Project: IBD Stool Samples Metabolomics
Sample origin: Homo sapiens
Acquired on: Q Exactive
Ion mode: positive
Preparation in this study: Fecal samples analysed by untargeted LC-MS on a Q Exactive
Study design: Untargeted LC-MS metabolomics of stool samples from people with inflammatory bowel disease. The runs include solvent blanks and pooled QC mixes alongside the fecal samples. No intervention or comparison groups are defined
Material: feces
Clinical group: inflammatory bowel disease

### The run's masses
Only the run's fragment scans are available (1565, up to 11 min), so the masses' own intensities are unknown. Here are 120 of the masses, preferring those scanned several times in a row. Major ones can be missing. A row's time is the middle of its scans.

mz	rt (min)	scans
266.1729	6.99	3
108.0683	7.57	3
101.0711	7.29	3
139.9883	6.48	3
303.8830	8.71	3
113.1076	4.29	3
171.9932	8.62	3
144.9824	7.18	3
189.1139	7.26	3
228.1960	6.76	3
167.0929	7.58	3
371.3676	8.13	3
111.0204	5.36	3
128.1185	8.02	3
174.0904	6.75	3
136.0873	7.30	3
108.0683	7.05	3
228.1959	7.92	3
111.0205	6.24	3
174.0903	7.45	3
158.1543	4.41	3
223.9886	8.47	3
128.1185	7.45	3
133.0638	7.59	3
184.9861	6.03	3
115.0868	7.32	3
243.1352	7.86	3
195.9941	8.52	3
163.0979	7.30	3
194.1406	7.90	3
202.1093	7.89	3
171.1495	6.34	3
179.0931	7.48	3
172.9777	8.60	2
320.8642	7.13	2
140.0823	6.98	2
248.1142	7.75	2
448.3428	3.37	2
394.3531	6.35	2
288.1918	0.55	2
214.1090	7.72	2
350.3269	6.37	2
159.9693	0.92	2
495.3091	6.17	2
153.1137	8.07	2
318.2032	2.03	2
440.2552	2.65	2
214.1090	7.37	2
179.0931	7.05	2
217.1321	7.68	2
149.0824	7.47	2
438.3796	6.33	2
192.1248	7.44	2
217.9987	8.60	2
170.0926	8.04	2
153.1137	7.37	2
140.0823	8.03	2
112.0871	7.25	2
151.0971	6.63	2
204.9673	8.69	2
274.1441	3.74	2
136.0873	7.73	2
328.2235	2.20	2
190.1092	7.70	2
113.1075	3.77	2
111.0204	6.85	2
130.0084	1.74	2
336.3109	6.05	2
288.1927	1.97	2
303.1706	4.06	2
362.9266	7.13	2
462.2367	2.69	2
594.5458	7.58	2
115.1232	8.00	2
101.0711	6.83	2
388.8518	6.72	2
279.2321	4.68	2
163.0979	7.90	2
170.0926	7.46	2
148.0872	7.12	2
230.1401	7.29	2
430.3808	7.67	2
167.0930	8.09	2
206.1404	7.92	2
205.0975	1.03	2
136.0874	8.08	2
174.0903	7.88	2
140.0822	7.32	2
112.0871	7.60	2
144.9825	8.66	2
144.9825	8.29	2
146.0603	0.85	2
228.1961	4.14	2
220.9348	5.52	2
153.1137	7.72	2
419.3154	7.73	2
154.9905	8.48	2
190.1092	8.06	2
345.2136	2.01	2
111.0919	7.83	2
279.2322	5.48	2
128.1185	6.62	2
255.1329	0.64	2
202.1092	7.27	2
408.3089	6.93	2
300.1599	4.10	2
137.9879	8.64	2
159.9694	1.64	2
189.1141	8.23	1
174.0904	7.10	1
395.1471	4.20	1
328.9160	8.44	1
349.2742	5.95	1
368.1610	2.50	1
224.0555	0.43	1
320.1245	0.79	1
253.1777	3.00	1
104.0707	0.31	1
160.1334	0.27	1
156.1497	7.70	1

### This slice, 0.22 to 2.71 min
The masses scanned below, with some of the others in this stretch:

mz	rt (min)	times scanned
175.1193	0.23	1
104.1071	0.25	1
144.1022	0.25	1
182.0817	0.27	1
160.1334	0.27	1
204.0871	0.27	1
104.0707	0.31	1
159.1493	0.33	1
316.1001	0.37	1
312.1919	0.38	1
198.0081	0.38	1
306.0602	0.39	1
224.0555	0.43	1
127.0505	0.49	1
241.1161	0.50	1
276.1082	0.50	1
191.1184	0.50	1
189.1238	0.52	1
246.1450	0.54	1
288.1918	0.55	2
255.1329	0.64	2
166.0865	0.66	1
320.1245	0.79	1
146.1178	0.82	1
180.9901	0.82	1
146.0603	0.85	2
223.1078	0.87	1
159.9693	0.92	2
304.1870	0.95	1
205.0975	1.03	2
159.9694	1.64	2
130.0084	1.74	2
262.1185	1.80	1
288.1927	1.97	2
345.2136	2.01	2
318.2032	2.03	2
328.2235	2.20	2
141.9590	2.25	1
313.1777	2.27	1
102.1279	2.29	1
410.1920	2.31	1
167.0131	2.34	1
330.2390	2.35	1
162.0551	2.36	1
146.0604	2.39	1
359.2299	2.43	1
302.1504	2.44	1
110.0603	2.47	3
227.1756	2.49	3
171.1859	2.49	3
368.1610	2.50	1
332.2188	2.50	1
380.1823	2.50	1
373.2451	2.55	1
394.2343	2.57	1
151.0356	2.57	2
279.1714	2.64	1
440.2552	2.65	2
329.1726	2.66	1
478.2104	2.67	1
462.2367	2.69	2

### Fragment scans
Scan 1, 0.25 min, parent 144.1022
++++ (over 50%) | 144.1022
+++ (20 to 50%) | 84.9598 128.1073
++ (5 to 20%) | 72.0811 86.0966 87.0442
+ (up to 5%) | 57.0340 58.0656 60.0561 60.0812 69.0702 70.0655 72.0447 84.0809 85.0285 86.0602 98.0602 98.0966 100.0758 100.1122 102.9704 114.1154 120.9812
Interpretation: Ion formula C7H14NO2+; adduct and structure open.

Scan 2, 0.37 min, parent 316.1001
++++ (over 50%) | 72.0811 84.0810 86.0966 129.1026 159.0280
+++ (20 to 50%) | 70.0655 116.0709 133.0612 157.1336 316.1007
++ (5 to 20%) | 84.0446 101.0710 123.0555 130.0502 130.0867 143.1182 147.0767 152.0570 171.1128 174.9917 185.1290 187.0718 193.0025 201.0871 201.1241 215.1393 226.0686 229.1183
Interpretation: Tentatively N-Acetylmuramic Acid, CC(=O)NC1C(O)OC(CO)C(O)C1OC(C)C(=O)O (C11H19NO8, [M+Na]+). Another ion of the same compound would help confirm this.
Assigned peaks:
  m/z 70.0655 C4H8N+
  m/z 72.0811 C4H10N+
  m/z 84.0446 C4H6NO+
  m/z 84.0810 C5H10N+
  m/z 86.0966 C5H12N+
  m/z 116.0709 C5H10NO2+
  m/z 130.0502 C5H8NO3+
  m/z 130.0867 C6H12NO2+
  m/z 226.0686 C8H13NNaO5+
  m/z 316.1007 precursor

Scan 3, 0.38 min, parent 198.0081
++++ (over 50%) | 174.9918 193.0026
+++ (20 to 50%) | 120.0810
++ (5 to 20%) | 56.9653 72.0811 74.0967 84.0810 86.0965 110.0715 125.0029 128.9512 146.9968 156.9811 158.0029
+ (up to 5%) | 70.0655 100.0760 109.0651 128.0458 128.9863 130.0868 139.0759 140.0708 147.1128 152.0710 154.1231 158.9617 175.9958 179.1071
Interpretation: Likely metal adduct ion.

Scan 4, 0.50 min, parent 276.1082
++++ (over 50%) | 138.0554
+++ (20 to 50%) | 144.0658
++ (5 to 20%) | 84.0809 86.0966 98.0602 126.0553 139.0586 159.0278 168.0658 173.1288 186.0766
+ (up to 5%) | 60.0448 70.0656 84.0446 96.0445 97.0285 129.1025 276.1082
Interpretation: Likely N-Acetylmuramic Acid, CC(=O)NC1C(O)OC(CO)C(O)C1OC(C)C(=O)O (C11H19NO8, [M+H-H2O]+). Likely class: Organooxygen compounds.
Structure candidates, most likely first:
  N-Acetylmuramic Acid, CC(=O)NC1C(O)OC(CO)C(O)C1OC(C)C(=O)O as [M+H-H2O]+ (0.75)
  CC(O)=NC1C2OCC(O2)C(O)C1OC(C)C(=O)O as [M+H]+ (0.13)
  something else (0.12)
Assigned peaks:
  m/z 84.0809 C5H10N+
  m/z 86.0966 C5H12N+
  m/z 96.0445 C5H6NO+
  m/z 98.0602 C5H8NO+
  m/z 126.0553 C6H8NO2+
  m/z 138.0554 C7H8NO2+
  m/z 144.0658 C6H10NO3+
  m/z 168.0658 C8H10NO3+
  m/z 186.0766 C8H12NO4+
  m/z 276.1082 precursor

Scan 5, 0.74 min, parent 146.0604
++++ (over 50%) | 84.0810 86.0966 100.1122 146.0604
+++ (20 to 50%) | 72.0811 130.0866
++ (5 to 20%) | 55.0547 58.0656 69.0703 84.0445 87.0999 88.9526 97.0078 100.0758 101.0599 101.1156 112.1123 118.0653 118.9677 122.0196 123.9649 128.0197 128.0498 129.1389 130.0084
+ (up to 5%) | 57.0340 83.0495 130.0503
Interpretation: Ion formula probably C9H8NO+. May be an in-source fragment. Some main peaks are unassigned, so the spectrum may be mixed.

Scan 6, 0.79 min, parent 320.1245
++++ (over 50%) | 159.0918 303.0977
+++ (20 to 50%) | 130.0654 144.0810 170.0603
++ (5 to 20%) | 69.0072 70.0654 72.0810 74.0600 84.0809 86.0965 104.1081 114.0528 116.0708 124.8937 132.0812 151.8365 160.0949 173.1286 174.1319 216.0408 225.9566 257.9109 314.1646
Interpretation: [M+H]+ of C15H17N3O5; a weak lead is Tryptophyl-Aspartate, NC(Cc1c[nH]c2ccccc12)C(=O)NC(CC(=O)O)C(=O)O or something close to it.
Assigned peaks:
  m/z 70.0654 C4H8N+
  m/z 72.0810 C4H10N+
  m/z 74.0600 C3H8NO+
  m/z 84.0809 C5H10N+
  m/z 86.0965 C5H12N+
  m/z 116.0708 C5H10NO2+
  m/z 130.0654 C9H8N+
  m/z 132.0812 C9H10N+
  m/z 144.0810 C10H10N+
  m/z 159.0918 C10H11N2+
  m/z 170.0603 C11H8NO+
  m/z 216.0408 C10H6N3O3+
  m/z 303.0977 C15H15N2O5+

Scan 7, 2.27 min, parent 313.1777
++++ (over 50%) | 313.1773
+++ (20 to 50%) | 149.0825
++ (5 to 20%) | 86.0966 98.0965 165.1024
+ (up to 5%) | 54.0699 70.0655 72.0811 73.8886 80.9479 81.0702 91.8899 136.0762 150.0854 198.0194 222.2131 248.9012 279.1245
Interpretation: Likely Tofacitinib, CC1CCN(C(=O)CC#N)CC1N(C)c1ncnc2[nH]ccc12 (C16H20N6O, [M+H]+). Likely class: Piperidines.
Structure candidates for C16H20N6O [M+H]+, most likely first:
  Tofacitinib, CC1CCN(C(=O)CC#N)CC1N(C)c1ncnc2[nH]ccc12 (0.86)
  CC1CCN(C(=O)CC#N)CC1N(C)c1ncnc2c1N=CC2 (0.03)
  something else (0.11)
Assigned peaks:
  m/z 70.0655 C4H8N+
  m/z 72.0811 C4H10N+
  m/z 81.0702 C6H9+
  m/z 86.0966 C5H12N+
  m/z 98.0965 C6H12N+
  m/z 136.0762 C8H10NO+
  m/z 149.0825 C7H9N4+ (piece *N(C)c1ncnc2[nH]ccc12)
  m/z 165.1024 C9H13N2O+ (piece *C1CN(C(=O)CC#N)CCC1C)
  m/z 313.1773 precursor

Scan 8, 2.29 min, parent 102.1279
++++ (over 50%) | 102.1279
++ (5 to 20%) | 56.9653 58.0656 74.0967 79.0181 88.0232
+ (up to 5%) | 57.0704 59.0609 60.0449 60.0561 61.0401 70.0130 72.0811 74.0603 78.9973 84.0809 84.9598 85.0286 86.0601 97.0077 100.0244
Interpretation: Ion formula probably C6H16N+.

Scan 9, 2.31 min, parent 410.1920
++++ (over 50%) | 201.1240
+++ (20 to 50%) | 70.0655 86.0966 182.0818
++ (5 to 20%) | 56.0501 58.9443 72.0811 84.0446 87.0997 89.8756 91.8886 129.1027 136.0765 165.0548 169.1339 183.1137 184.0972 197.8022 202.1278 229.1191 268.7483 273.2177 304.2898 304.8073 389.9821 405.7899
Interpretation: [M+H]+ of C19H27N3O7; a weak lead is Asp-Ile-Tyr, CCC(C)C(NC(=O)C(N)CC(=O)O)C(=O)NC(Cc1ccc(O)cc1)C(=O)O or something close to it.
Structure candidates for C19H27N3O7 [M+H]+, most likely first:
  Asp-Ile-Tyr, CCC(C)C(NC(=O)C(N)CC(=O)O)C(=O)NC(Cc1ccc(O)cc1)C(=O)O (0.32)
  Asp-Leu-Tyr, CC(C)CC(NC(=O)C(N)CC(=O)O)C(=O)NC(Cc1ccc(O)cc1)C(=O)O (0.08)
  something else (0.60)
Assigned peaks:
  m/z 56.0501 C3H6N+
  m/z 70.0655 C4H8N+
  m/z 72.0811 C4H10N+
  m/z 84.0446 C4H6NO+
  m/z 86.0966 C5H12N+
  m/z 129.1027 C6H13N2O+
  m/z 136.0765 C8H10NO+
  m/z 165.0548 C9H9O3+
  m/z 169.1339 C9H17N2O+
  m/z 182.0818 C9H12NO3+
  m/z 183.1137 C9H15N2O2+
  m/z 184.0972 C9H14NO3+
  m/z 201.1240 C9H17N2O3+
  m/z 229.1191 C10H17N2O4+

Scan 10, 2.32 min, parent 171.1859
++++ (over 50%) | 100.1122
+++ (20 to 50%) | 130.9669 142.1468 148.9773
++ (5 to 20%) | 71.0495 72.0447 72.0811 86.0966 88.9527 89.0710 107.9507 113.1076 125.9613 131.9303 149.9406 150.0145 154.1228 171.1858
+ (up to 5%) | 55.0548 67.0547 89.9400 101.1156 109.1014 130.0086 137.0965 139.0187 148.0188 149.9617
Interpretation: Likely formula C10H22N2 ([M+H]+, ion C10H23N2+).
Structure candidates for C10H22N2 [M+H]+, most likely first:
  N,N,N',N'-tetraethylethene-1,2-diamine, CCN(C=CN(CC)CC)CC (0.17)
  something else (0.83)
Assigned peaks:
  m/z 72.0811 C4H10N+
  m/z 86.0966 C5H12N+
  m/z 100.1122 C6H14N+
  m/z 113.1076 C6H13N2+
  m/z 171.1858 precursor

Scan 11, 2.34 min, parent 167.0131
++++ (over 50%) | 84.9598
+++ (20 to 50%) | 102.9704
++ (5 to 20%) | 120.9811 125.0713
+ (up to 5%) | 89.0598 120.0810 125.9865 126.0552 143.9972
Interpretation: Likely inorganic or metal-containing ion.

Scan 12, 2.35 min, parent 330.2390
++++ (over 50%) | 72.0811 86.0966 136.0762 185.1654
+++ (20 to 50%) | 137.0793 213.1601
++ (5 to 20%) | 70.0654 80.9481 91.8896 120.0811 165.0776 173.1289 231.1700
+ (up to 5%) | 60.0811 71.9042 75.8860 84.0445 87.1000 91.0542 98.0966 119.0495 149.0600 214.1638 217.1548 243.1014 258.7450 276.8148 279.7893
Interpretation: Likely formula C16H31N3O4 ([M+H]+, ion C16H32N3O4+).
Structure candidates for C16H31N3O4 [M+H]+, most likely first:
  Leu-Val-Val, CC(C)CC(N)C(=O)NC(C(=O)NC(C(=O)O)C(C)C)C(C)C (0.11)
  Ile-Val-Val, CCC(C)C(N)C(=O)NC(C(=O)NC(C(=O)O)C(C)C)C(C)C (0.05)
  Val-Ile-Val, CCC(C)C(NC(=O)C(N)C(C)C)C(=O)NC(C(=O)O)C(C)C (0.05)
  Val-Leu-Val, CC(C)CC(NC(=O)C(N)C(C)C)C(=O)NC(C(=O)O)C(C)C (0.03)
  something else (0.76)
Assigned peaks:
  m/z 70.0654 C4H8N+
  m/z 72.0811 C4H10N+
  m/z 86.0966 C5H12N+
  m/z 91.0542 C7H7+
  m/z 120.0811 C8H10N+
  m/z 136.0762 C8H10NO+
  m/z 149.0600 C9H9O2+
  m/z 173.1289 C8H17N2O2+
  m/z 185.1654 C10H21N2O+
  m/z 213.1601 C11H21N2O2+
  m/z 231.1700 C11H23N2O3+

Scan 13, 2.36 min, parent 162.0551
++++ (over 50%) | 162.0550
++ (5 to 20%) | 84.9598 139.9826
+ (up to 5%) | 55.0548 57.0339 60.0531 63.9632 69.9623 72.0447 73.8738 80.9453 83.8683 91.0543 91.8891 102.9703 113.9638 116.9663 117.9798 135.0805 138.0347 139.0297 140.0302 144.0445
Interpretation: Ion formula probably C9H8NO2+.

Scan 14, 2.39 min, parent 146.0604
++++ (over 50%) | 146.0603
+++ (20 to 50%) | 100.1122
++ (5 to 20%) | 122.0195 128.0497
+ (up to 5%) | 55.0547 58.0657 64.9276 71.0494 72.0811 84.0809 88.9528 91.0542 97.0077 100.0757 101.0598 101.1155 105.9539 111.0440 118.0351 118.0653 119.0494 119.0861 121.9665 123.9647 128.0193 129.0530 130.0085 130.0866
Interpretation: Ion formula C9H8NO+; adduct and structure open. A better scan would help confirm this.

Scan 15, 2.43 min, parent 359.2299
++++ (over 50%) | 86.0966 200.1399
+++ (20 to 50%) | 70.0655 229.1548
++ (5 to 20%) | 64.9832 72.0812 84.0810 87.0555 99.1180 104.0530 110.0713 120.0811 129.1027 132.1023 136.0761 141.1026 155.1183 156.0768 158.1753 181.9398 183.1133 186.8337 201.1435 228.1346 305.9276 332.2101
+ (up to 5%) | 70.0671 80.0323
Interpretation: [M+H]+ of C16H30N4O5; a weak lead is Asn-Leu-Ile, CCC(C)C(NC(=O)C(CC(C)C)NC(=O)C(N)CC(N)=O)C(=O)O or something close to it.
Assigned peaks:
  m/z 70.0655 C4H8N+
  m/z 72.0812 C4H10N+
  m/z 84.0810 C5H10N+
  m/z 86.0966 C5H12N+
  m/z 87.0555 C3H7N2O+
  m/z 99.1180 C7H15+
  m/z 110.0713 C5H8N3+
  m/z 120.0811 C8H10N+
  m/z 129.1027 C6H13N2O+
  m/z 132.1023 C6H14NO2+
  m/z 136.0761 C8H10NO+
  m/z 141.1026 C7H13N2O+
  m/z 155.1183 C8H15N2O+
  m/z 156.0768 C6H10N3O2+
  m/z 183.1133 C9H15N2O2+
  m/z 200.1399 C9H18N3O2+
  m/z 228.1346 C10H18N3O3+
  m/z 229.1548 C11H21N2O3+

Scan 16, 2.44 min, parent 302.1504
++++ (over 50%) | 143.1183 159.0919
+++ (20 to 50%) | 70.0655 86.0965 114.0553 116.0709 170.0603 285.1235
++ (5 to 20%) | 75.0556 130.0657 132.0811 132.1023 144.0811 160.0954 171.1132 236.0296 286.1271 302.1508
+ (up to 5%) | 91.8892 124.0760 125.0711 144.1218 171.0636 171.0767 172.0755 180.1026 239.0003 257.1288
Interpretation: Likely trp-pro, NC(Cc1c[nH]c2ccccc12)C(=O)N1CCCC1C(=O)O or a close isomer (C16H19N3O3, [M+H]+).
Assigned peaks:
  m/z 70.0655 C4H8N+
  m/z 75.0556 C2H7N2O+
  m/z 86.0965 C5H12N+
  m/z 114.0553 C5H8NO2+
  m/z 116.0709 C5H10NO2+
  m/z 130.0657 C9H8N+
  m/z 132.0811 C9H10N+
  m/z 132.1023 C6H14NO2+
  m/z 143.1183 C7H15N2O+
  m/z 144.0811 C10H10N+
  m/z 159.0919 C10H11N2+
  m/z 170.0603 C11H8NO+
  m/z 171.0767 C7H11N2O3+
  m/z 171.1132 C8H15N2O2+
  m/z 172.0755 C11H10NO+
  m/z 180.1026 C10H14NO2+
  m/z 257.1288 C15H17N2O2+
  m/z 285.1235 C16H17N2O3+
  m/z 302.1508 precursor

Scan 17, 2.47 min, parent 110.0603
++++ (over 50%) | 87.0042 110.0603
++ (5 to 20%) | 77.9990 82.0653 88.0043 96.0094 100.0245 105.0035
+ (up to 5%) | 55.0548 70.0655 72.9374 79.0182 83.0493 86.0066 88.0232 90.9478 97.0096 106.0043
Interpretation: Ion formula C6H8NO+; adduct and structure open. A better scan would help confirm this. Some main peaks are unassigned, so the spectrum may be mixed.

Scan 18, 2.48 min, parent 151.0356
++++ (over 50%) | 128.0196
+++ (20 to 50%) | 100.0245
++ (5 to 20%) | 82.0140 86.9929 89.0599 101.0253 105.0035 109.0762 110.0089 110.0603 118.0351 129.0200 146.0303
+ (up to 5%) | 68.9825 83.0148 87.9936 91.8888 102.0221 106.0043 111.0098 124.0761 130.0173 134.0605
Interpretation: Probably not a sample metabolite as such: magnesium adduct ion, MgC5H7N2O2+.

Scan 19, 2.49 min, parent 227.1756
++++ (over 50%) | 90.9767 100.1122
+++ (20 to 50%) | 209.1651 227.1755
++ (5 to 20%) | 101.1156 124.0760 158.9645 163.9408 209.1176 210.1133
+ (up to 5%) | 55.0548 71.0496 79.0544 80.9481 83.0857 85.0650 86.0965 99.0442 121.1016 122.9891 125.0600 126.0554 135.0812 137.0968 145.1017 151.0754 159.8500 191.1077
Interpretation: Likely formula C12H22N2O2 ([M+H]+, ion C12H23N2O2+).
Structure candidates for C12H22N2O2 [M+H]+, most likely first:
  1,8-diazacyclotetradecane-2,7-dione, O=C1CCCCC(=O)NCCCCCCN1 (0.57)
  something else (0.43)
Assigned peaks:
  m/z 83.0857 C6H11+
  m/z 85.0650 C5H9O+
  m/z 86.0965 C5H12N+
  m/z 99.0442 C5H7O2+
  m/z 100.1122 C6H14N+
  m/z 121.1016 C9H13+
  m/z 124.0760 C7H10NO+
  m/z 125.0600 C7H9O2+
  m/z 126.0554 C6H8NO2+
  m/z 137.0968 C9H13O+
  m/z 209.1651 C12H21N2O+
  m/z 227.1755 precursor

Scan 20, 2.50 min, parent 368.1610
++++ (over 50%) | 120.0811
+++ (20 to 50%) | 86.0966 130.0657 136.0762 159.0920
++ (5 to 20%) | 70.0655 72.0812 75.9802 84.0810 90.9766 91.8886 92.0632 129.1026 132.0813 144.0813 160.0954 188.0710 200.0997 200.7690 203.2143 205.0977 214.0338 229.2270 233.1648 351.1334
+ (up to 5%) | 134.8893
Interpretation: [M+H]+ of C20H21N3O4; a weak lead is Tryptophyltyrosine, NC(Cc1c[nH]c2ccccc12)C(=O)NC(Cc1ccc(O)cc1)C(=O)O or something close to it.
Assigned peaks:
  m/z 70.0655 C4H8N+
  m/z 72.0812 C4H10N+
  m/z 84.0810 C5H10N+
  m/z 86.0966 C5H12N+
  m/z 120.0811 C8H10N+
  m/z 129.1026 C6H13N2O+
  m/z 130.0657 C9H8N+
  m/z 132.0813 C9H10N+
  m/z 136.0762 C8H10NO+
  m/z 144.0813 C10H10N+
  m/z 159.0920 C10H11N2+
  m/z 188.0710 C11H10NO2+
  m/z 205.0977 C11H13N2O2+

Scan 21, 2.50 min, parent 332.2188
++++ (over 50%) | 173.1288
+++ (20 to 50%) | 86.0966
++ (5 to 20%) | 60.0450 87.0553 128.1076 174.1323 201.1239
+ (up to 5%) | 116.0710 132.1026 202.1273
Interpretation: Likely formula C15H29N3O5 ([M+H]+, ion C15H30N3O5+).
Structure candidates for C15H29N3O5 [M+H]+, most likely first:
  Ser-Ile-Ile, CCC(C)C(NC(=O)C(NC(=O)C(N)CO)C(C)CC)C(=O)O (0.16)
  Ser-Ile-Leu, CCC(C)C(NC(=O)C(N)CO)C(=O)NC(CC(C)C)C(=O)O (0.10)
  Ser-Leu-Leu, CC(C)CC(NC(=O)C(CC(C)C)NC(=O)C(N)CO)C(=O)O (0.04)
  Ser-Leu-Ile, CCC(C)C(NC(=O)C(CC(C)C)NC(=O)C(N)CO)C(=O)O (0.04)
  something else (0.66)
Assigned peaks:
  m/z 60.0450 C2H6NO+
  m/z 86.0966 C5H12N+
  m/z 87.0553 C3H7N2O+
  m/z 128.1076 C7H14NO+
  m/z 173.1288 C8H17N2O2+
  m/z 201.1239 C9H17N2O3+

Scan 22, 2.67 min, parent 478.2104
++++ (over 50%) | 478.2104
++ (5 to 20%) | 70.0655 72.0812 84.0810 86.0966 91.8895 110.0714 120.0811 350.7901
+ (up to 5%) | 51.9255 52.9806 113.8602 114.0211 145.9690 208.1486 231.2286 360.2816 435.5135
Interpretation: Ion formula probably C25H33KN3O4+. Another ion of the same compound would help confirm this.
Assigned peaks:
  m/z 70.0655 C4H8N+
  m/z 72.0812 C4H10N+
  m/z 84.0810 C5H10N+
  m/z 86.0966 C5H12N+
  m/z 110.0714 C5H8N3+
  m/z 120.0811 C8H10N+
  m/z 478.2104 precursor

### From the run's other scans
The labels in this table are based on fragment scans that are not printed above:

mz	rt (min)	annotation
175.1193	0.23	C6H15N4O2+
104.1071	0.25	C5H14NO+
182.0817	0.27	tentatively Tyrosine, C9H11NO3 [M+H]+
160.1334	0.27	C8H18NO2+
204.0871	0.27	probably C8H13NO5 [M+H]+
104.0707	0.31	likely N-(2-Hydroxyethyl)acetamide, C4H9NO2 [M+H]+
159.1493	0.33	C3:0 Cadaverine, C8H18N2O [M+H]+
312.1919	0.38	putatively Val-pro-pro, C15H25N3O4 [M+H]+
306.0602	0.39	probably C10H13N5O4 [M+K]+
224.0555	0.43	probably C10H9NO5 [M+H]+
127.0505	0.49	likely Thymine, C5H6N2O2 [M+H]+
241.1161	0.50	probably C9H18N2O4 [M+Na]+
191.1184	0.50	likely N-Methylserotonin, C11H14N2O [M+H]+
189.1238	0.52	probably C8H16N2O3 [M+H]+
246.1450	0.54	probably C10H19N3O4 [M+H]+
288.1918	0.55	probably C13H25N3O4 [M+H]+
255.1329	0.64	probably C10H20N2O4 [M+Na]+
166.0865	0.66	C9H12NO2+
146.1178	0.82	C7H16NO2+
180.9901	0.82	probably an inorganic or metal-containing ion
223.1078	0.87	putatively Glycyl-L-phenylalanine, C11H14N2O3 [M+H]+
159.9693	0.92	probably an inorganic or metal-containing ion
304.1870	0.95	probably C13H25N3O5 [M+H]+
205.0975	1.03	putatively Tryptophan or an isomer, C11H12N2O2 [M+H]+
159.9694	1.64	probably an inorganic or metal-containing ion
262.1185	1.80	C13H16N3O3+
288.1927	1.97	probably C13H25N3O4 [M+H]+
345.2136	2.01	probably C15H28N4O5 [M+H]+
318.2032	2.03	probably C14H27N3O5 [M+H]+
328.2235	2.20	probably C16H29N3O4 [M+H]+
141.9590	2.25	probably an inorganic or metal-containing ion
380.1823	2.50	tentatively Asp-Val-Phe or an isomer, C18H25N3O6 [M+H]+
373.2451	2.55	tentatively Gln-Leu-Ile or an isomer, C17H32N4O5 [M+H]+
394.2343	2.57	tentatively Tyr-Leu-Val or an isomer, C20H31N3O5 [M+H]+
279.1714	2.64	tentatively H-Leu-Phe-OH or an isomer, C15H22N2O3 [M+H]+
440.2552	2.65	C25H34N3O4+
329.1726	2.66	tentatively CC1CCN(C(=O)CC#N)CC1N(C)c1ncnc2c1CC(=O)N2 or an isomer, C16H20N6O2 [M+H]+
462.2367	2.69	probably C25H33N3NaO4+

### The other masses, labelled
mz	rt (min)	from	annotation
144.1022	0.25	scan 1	probably C7H14NO2+
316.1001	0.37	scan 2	tentatively N-Acetylmuramic Acid, C11H19NO8 [M+Na]+
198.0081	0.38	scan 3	probably a metal adduct ion
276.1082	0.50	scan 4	likely N-Acetylmuramic Acid, C11H19NO8 [M+H-H2O]+
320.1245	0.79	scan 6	tentatively Tryptophyl-Aspartate or an isomer, C15H17N3O5 [M+H]+
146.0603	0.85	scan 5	tentatively C9H8NO+ (the spectrum may be mixed)
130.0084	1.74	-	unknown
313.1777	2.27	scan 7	likely Tofacitinib, C16H20N6O [M+H]+
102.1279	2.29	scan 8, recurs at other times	tentatively C6H16N+ (perhaps background, or a peak's tail)
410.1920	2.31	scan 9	tentatively Asp-Ile-Tyr or an isomer, C19H27N3O7 [M+H]+
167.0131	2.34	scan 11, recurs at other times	probably an inorganic or metal-containing ion (perhaps background, or a peak's tail)
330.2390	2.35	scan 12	probably C16H31N3O4 [M+H]+
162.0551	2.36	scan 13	tentatively C9H8NO2+
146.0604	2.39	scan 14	probably C9H8NO+
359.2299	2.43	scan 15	tentatively Asn-Leu-Ile or an isomer, C16H30N4O5 [M+H]+
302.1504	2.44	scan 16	likely trp-pro or an isomer, C16H19N3O3 [M+H]+
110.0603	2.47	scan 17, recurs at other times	probably C6H8NO+ (the spectrum may be mixed) (perhaps background, or a peak's tail)
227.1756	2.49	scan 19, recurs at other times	probably C12H22N2O2 [M+H]+ (perhaps background, or a peak's tail)
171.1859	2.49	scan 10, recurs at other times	probably C10H22N2 [M+H]+ (perhaps background, or a peak's tail)
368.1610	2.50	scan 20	tentatively Tryptophyltyrosine or an isomer, C20H21N3O4 [M+H]+
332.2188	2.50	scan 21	probably C15H29N3O5 [M+H]+
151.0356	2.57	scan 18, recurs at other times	probably a magnesium adduct ion (perhaps background, or a peak's tail)
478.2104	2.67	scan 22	tentatively C25H33KN3O4+